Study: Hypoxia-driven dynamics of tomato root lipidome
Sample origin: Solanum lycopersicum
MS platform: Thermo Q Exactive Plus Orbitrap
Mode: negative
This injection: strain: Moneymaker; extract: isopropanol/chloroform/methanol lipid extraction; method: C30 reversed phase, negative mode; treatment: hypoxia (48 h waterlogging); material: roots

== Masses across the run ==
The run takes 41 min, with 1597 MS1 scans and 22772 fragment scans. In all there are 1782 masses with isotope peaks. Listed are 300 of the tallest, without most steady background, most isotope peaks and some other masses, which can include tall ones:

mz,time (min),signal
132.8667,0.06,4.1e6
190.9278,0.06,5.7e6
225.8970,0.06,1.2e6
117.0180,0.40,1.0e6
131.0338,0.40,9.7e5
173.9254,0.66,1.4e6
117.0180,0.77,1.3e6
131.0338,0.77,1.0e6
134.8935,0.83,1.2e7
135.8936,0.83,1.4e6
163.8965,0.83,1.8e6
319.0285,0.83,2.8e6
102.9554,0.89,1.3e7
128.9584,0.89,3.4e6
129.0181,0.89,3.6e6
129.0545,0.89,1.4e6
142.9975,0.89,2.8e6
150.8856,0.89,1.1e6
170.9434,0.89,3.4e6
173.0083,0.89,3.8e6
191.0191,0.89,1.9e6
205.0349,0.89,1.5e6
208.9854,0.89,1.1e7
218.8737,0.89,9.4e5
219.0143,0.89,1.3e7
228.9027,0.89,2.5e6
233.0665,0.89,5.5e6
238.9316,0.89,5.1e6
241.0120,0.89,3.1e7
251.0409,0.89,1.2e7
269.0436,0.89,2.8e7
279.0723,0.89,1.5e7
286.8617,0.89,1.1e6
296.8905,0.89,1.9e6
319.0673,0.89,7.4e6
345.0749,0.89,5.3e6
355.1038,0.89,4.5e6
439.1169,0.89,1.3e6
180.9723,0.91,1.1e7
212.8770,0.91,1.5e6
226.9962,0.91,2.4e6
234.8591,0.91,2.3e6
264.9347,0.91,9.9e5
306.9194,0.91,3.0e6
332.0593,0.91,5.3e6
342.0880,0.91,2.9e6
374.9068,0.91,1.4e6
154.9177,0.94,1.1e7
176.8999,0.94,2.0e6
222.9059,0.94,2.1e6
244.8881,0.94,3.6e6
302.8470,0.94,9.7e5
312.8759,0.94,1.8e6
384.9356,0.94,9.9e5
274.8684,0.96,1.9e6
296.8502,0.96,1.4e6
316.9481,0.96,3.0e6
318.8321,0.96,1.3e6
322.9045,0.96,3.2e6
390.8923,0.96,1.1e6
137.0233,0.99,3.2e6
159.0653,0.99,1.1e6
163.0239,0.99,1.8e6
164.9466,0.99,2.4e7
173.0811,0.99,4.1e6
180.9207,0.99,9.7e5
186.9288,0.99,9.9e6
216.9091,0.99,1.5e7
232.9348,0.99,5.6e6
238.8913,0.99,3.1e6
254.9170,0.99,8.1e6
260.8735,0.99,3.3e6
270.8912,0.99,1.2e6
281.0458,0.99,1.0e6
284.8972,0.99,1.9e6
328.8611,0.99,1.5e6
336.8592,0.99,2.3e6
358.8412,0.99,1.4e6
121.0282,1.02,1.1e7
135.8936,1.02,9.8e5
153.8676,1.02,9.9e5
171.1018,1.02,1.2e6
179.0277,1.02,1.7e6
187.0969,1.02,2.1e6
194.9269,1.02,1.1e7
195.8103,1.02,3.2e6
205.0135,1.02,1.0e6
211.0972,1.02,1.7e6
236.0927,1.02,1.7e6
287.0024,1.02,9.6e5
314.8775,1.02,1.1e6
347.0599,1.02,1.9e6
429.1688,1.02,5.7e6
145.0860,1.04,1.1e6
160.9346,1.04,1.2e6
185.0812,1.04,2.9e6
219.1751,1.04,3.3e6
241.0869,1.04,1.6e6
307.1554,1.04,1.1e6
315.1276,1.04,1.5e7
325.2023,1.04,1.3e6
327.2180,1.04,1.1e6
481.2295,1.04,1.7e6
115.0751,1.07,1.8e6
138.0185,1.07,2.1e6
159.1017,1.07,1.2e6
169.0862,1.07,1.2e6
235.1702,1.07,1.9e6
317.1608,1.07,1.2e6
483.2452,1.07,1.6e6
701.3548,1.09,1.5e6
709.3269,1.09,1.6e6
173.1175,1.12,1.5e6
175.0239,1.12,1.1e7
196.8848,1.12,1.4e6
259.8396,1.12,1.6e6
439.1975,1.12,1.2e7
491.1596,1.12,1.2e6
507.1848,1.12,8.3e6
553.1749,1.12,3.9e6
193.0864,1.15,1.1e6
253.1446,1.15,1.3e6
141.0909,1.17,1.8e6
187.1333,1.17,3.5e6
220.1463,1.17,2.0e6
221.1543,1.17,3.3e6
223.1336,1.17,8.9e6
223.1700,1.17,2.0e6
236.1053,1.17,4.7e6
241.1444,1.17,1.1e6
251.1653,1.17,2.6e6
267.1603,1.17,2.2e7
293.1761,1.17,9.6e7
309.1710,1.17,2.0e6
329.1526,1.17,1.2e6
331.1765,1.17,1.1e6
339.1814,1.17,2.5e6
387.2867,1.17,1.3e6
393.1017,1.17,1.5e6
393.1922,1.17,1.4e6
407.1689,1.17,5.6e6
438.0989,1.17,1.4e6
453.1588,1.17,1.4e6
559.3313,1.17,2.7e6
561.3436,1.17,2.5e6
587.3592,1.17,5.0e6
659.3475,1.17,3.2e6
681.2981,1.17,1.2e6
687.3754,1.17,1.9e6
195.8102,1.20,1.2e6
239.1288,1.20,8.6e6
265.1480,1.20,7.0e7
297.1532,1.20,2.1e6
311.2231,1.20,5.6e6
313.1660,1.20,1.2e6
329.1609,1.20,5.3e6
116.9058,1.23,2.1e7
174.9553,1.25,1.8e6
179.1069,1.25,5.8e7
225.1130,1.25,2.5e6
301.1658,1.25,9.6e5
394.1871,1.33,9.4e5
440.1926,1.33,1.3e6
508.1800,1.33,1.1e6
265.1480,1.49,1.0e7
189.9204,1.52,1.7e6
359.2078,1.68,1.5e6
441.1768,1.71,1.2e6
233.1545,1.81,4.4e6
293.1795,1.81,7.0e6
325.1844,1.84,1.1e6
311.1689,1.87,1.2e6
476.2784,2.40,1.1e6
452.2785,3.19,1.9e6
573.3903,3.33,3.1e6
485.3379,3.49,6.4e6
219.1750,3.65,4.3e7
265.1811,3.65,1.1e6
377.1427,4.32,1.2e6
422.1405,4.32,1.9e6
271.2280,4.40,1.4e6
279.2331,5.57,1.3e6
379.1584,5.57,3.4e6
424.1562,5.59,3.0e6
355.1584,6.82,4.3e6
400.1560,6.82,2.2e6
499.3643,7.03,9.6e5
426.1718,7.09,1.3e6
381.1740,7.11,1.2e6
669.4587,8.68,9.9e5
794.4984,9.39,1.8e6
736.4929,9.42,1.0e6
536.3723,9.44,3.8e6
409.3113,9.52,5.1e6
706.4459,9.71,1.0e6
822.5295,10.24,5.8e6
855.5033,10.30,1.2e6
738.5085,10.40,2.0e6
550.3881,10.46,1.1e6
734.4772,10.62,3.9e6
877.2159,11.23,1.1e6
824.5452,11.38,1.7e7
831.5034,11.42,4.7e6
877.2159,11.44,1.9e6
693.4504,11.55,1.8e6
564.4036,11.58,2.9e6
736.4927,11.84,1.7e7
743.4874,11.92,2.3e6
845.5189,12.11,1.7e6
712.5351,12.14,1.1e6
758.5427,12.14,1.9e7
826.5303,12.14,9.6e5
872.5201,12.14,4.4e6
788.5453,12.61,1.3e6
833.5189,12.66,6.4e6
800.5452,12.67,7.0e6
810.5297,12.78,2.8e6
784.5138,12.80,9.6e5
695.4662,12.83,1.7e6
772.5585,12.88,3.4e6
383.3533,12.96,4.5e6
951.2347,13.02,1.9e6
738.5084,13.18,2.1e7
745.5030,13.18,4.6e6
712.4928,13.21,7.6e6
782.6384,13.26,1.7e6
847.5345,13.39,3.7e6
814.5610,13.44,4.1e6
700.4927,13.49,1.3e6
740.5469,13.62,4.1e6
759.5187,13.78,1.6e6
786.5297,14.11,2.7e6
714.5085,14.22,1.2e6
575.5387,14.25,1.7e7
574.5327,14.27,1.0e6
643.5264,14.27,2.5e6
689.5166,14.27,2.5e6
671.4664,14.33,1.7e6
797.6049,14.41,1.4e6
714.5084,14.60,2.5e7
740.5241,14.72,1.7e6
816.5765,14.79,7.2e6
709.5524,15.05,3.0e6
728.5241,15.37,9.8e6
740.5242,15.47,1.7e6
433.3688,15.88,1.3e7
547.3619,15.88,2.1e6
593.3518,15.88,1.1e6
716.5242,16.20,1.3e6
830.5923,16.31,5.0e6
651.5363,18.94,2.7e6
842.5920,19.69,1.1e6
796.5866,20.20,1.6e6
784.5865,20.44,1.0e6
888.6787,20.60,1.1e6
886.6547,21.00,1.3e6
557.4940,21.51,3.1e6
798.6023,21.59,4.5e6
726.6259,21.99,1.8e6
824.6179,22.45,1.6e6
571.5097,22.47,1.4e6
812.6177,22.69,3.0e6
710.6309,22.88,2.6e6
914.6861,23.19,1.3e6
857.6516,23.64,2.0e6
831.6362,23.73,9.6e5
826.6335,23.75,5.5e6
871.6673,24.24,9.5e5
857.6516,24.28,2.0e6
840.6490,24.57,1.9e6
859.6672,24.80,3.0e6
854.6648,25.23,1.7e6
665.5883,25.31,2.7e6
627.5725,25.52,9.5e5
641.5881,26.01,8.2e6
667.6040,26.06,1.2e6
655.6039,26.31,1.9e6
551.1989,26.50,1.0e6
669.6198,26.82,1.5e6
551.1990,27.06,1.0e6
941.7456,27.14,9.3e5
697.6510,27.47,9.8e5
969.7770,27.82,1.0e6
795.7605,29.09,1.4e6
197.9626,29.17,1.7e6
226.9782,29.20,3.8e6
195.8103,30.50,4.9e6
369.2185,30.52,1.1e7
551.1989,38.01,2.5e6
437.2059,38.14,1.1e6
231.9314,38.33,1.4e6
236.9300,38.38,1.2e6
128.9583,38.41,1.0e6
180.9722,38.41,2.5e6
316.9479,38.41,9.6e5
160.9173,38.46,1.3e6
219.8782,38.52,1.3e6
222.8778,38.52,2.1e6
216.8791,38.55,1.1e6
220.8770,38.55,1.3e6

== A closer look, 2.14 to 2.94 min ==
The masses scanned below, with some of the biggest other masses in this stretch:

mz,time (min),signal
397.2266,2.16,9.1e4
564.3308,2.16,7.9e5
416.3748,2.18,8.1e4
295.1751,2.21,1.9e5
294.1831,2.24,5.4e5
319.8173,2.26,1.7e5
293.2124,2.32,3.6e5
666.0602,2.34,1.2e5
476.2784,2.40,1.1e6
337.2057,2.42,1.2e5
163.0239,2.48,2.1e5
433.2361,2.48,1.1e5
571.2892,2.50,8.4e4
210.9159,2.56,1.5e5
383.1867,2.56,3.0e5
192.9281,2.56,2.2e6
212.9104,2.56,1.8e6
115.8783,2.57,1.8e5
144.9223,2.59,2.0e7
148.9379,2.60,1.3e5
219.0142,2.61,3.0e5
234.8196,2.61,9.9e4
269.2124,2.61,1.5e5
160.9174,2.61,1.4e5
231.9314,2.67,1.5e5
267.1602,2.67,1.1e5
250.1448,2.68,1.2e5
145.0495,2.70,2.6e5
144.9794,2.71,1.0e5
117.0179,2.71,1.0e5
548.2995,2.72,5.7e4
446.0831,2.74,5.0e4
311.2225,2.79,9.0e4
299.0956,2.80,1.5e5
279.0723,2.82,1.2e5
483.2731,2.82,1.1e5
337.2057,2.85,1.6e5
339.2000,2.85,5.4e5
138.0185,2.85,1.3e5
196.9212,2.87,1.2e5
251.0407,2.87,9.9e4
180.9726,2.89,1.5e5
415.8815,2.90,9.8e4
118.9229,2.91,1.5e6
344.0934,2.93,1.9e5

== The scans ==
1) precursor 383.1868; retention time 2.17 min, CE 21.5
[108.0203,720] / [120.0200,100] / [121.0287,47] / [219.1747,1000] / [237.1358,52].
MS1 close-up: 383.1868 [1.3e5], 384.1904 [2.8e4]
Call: Ion formula probably C23H27O5-. (p = 0.78).
Assigned peaks: m/z 121.0287 C7H5O2- | m/z 219.1747 C15H23O-

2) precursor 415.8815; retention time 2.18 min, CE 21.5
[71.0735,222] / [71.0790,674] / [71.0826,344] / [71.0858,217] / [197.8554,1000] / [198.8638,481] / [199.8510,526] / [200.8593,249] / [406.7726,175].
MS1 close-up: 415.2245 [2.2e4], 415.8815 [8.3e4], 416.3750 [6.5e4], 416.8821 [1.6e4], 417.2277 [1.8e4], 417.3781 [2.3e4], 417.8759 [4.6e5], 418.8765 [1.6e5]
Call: Reads as inorganic or metal-containing ion. (p = 0.80) The spectrum may be mixed.

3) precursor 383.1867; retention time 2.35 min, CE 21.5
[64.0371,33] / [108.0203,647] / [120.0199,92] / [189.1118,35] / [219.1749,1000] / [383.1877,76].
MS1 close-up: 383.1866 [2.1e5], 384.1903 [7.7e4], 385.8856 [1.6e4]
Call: Ion formula probably C23H27O5-. (p = 0.78).
Assigned peaks: m/z 219.1749 C15H23O- | m/z 383.1877 C23H27O5- (precursor)

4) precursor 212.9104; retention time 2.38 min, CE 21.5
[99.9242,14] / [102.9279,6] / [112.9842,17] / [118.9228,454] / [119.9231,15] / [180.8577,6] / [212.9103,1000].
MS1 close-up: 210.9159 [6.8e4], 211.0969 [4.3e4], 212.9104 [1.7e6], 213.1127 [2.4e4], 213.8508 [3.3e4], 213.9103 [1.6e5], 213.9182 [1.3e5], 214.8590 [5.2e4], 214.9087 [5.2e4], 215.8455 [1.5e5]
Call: Reads as inorganic or metal-containing ion. (p = 0.80)

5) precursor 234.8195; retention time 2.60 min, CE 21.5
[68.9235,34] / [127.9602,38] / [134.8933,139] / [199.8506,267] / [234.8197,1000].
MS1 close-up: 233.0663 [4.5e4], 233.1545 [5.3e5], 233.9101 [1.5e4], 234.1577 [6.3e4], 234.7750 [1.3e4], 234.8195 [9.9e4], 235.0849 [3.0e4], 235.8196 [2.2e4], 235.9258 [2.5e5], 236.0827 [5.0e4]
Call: Reads as inorganic or metal-containing ion. (p = 0.65) The spectrum may be mixed.

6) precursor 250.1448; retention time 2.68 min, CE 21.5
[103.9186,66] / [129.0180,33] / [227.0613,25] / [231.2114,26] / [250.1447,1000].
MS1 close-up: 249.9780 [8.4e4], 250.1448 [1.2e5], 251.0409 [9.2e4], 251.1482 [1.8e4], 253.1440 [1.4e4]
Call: Reads as inorganic or metal-containing ion. A better scan would help confirm this. (p = 0.78)

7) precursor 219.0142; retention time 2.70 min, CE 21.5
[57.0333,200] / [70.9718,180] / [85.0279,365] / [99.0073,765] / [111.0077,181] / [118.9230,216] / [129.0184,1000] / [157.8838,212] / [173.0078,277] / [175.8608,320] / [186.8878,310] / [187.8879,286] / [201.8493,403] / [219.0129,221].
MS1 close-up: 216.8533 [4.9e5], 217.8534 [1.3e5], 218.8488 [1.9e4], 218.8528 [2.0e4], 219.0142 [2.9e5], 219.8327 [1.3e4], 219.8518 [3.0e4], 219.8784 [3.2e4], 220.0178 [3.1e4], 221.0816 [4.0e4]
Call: Ion formula probably C7H7O8-.

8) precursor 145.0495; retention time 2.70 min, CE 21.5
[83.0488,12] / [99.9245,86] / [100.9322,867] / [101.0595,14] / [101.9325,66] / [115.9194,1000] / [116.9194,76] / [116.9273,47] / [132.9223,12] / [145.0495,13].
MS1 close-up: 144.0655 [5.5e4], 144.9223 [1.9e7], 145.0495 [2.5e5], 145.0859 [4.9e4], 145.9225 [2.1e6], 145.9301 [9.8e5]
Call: Reads as inorganic or metal-containing ion. (p = 0.80) The spectrum may be mixed.

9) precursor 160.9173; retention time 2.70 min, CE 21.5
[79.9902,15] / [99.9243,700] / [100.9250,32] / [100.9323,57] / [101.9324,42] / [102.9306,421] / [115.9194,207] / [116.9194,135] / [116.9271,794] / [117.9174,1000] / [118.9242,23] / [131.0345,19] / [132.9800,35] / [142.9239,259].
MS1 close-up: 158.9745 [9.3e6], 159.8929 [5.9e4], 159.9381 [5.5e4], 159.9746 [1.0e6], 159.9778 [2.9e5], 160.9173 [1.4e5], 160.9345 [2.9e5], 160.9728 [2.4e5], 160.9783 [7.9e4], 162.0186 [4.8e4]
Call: Reads as inorganic or metal-containing ion. (p = 0.80) The spectrum may be mixed.

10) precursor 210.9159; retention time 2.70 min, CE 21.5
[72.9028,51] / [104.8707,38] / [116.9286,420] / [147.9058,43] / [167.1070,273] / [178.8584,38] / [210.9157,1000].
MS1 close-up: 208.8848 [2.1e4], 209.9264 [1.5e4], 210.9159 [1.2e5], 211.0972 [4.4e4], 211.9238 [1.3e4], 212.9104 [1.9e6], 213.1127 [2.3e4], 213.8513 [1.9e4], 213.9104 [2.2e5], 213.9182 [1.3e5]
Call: Reads as inorganic or metal-containing ion. A better scan would help confirm this. (p = 0.78)

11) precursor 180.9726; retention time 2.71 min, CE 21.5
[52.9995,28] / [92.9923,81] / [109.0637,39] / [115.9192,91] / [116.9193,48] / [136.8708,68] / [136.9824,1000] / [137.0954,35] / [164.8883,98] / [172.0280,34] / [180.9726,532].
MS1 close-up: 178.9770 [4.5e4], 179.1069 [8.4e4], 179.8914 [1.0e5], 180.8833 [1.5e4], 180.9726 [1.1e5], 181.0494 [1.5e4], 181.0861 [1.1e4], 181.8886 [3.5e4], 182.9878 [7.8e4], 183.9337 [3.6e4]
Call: Reads as inorganic or metal-containing ion. (p = 0.80)

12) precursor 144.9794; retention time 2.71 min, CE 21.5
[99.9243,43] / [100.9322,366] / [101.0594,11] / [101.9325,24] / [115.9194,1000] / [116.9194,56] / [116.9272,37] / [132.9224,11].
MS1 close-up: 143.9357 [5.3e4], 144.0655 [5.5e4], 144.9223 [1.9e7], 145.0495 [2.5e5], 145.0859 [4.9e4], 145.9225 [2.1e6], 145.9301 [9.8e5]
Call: Reads as inorganic or metal-containing ion. (p = 0.80) The spectrum may be mixed.

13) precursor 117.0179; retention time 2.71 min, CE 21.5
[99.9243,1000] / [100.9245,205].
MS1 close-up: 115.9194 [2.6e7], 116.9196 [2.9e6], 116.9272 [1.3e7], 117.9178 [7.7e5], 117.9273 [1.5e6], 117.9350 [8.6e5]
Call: Reads as inorganic or metal-containing ion. A better scan would help confirm this. (p = 0.78) The spectrum may be mixed.

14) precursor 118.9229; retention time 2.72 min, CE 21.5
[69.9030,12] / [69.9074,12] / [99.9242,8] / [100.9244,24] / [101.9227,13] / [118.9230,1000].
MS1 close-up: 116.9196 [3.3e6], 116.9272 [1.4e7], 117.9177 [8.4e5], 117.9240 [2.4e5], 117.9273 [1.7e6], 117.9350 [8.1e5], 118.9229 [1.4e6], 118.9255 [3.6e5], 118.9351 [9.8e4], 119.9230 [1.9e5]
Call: Reads as inorganic or metal-containing ion. (p = 0.80)

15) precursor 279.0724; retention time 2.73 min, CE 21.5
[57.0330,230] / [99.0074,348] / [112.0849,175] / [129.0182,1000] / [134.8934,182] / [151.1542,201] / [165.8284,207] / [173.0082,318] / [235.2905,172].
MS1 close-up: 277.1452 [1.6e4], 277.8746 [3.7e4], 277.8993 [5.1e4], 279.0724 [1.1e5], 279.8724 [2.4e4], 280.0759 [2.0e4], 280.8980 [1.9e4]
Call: Composition C10H15O9-; not identified further. A better scan would help confirm this.

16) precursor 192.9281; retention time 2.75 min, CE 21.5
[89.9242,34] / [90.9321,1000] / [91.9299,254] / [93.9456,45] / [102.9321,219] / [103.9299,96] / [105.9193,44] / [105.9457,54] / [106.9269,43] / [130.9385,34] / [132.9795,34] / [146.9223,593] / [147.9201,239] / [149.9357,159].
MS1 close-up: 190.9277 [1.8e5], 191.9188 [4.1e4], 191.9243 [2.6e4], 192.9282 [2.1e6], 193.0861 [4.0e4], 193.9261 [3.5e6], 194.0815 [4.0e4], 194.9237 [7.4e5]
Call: Reads as inorganic or metal-containing ion. (p = 0.80)

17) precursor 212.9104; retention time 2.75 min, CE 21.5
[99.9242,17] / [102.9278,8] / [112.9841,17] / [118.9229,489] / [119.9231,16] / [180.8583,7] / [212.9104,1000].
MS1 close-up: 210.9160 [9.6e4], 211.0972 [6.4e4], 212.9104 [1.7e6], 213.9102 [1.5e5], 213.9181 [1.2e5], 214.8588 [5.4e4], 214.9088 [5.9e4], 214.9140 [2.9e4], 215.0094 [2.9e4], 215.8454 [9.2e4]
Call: Reads as inorganic or metal-containing ion. (p = 0.80)

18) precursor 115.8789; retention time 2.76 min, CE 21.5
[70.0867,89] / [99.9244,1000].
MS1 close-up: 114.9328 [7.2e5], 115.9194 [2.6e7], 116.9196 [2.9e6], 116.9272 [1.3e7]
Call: Reads as inorganic or metal-containing ion. A better scan would help confirm this. (p = 0.78) The spectrum may be mixed.

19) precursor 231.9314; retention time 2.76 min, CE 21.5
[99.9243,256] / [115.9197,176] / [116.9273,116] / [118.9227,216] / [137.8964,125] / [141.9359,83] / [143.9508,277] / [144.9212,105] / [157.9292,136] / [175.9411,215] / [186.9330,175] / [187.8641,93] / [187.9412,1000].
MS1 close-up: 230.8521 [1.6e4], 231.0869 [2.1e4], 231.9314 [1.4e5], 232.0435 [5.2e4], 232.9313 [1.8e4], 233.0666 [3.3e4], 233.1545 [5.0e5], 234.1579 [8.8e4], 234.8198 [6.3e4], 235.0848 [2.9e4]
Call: Reads as inorganic or metal-containing ion. (p = 0.80)

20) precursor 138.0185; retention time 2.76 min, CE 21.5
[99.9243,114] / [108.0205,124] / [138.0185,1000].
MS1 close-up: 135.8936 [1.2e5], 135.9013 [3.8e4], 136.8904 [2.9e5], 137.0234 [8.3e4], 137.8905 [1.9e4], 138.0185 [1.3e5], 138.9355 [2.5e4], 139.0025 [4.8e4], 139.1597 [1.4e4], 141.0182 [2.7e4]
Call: Reads as inorganic or metal-containing ion. A better scan would help confirm this. (p = 0.78)

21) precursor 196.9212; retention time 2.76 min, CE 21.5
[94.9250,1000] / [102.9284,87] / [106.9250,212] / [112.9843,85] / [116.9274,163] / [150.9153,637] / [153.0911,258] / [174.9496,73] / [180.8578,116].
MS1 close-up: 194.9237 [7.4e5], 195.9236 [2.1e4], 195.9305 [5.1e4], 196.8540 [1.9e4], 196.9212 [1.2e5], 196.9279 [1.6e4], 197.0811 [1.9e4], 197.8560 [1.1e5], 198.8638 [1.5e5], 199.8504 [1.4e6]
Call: Reads as inorganic or metal-containing ion. A better scan would help confirm this. (p = 0.78)

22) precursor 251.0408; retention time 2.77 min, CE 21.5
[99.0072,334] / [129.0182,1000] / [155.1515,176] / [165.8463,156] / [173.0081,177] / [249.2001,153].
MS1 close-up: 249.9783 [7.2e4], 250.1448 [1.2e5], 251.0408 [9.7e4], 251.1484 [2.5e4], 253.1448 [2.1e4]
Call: Ion formula probably C8H11O9-. A better scan would help confirm this.

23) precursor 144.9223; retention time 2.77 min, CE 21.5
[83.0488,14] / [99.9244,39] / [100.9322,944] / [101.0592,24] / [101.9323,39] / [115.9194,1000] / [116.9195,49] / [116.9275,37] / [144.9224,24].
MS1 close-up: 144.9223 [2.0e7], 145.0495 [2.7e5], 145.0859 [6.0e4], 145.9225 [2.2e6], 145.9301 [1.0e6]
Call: Reads as inorganic or metal-containing ion. (p = 0.80)

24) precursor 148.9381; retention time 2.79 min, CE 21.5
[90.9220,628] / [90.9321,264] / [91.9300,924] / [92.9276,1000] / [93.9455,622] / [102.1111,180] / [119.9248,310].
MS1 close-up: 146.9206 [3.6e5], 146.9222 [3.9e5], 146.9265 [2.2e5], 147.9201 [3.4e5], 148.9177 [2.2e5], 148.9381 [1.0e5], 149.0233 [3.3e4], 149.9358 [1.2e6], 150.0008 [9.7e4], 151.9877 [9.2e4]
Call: Reads as inorganic or metal-containing ion. (p = 0.80) The spectrum may be mixed.

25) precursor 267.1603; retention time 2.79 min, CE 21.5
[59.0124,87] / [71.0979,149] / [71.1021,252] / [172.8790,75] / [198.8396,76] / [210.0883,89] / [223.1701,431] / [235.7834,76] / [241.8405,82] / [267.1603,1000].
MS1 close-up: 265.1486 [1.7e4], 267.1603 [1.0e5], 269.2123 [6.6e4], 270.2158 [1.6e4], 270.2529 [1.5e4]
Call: Ion formula probably C15H23O4-.

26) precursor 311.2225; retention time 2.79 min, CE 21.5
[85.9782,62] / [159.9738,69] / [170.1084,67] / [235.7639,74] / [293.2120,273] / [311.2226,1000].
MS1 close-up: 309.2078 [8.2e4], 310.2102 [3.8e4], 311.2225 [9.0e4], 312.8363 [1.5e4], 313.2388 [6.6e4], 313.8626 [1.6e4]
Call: Ion formula probably C18H31O4-. (p = 0.54).
Assigned peaks: m/z 293.2120 C18H29O3- (H2O lost) | m/z 311.2226 C18H31O4- (precursor)

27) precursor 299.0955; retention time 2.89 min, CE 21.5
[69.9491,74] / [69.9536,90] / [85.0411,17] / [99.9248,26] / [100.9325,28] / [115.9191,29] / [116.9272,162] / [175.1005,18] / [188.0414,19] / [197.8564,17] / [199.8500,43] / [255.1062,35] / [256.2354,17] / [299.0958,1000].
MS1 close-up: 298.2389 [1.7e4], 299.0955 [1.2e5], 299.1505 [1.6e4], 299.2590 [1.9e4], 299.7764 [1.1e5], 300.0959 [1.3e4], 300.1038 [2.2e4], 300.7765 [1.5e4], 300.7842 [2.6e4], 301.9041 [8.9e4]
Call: No formula scored well. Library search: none. The spectrum may be mixed.

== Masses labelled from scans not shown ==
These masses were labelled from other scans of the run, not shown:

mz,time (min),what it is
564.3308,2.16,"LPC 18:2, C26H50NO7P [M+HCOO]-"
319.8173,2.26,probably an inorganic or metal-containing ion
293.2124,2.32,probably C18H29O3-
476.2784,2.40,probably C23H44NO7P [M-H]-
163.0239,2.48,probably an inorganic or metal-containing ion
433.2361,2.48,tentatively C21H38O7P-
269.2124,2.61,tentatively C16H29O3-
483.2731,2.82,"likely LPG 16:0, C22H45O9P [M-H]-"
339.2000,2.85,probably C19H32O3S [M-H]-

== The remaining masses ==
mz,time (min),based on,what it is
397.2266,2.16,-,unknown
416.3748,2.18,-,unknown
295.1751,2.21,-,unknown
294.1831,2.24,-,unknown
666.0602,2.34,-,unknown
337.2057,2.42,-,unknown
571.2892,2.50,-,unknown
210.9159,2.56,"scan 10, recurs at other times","probably an inorganic or metal-containing ion (perhaps background, or a peak's tail)"
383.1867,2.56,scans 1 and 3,tentatively C23H27O5-
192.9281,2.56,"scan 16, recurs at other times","probably an inorganic or metal-containing ion (perhaps background, or a peak's tail)"
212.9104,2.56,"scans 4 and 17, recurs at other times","probably an inorganic or metal-containing ion (perhaps background, or a peak's tail)"
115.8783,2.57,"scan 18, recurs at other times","probably an inorganic or metal-containing ion (perhaps background, or a peak's tail)"
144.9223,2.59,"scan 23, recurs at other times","probably an inorganic or metal-containing ion (perhaps background, or a peak's tail)"
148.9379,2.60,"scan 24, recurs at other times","probably an inorganic or metal-containing ion (perhaps background, or a peak's tail)"
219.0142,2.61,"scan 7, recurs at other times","tentatively C7H7O8- (perhaps background, or a peak's tail)"
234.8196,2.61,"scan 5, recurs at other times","probably an inorganic or metal-containing ion (perhaps background, or a peak's tail)"
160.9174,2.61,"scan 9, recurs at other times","probably an inorganic or metal-containing ion (perhaps background, or a peak's tail)"
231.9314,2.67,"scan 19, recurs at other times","probably an inorganic or metal-containing ion (perhaps background, or a peak's tail)"
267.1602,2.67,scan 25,tentatively C15H23O4-
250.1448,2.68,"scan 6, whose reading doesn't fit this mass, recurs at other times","unknown (perhaps background, or a peak's tail)"
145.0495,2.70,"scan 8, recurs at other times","probably an inorganic or metal-containing ion (perhaps background, or a peak's tail)"
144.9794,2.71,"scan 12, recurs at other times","probably an inorganic or metal-containing ion (perhaps background, or a peak's tail)"
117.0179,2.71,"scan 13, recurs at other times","probably an inorganic or metal-containing ion (perhaps background, or a peak's tail)"
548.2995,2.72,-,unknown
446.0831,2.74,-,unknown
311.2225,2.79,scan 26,tentatively C18H31O4-
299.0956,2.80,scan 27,unknown
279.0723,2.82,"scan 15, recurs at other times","probably C10H15O9- (perhaps background, or a peak's tail)"
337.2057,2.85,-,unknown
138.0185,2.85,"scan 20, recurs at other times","probably an inorganic or metal-containing ion (perhaps background, or a peak's tail)"
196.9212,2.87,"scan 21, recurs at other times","probably an inorganic or metal-containing ion (perhaps background, or a peak's tail)"
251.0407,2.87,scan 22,tentatively C8H11O9-
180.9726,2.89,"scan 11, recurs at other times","probably an inorganic or metal-containing ion (perhaps background, or a peak's tail)"
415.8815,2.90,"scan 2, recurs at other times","probably an inorganic or metal-containing ion (perhaps background, or a peak's tail)"
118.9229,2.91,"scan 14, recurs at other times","probably an inorganic or metal-containing ion (perhaps background, or a peak's tail)"
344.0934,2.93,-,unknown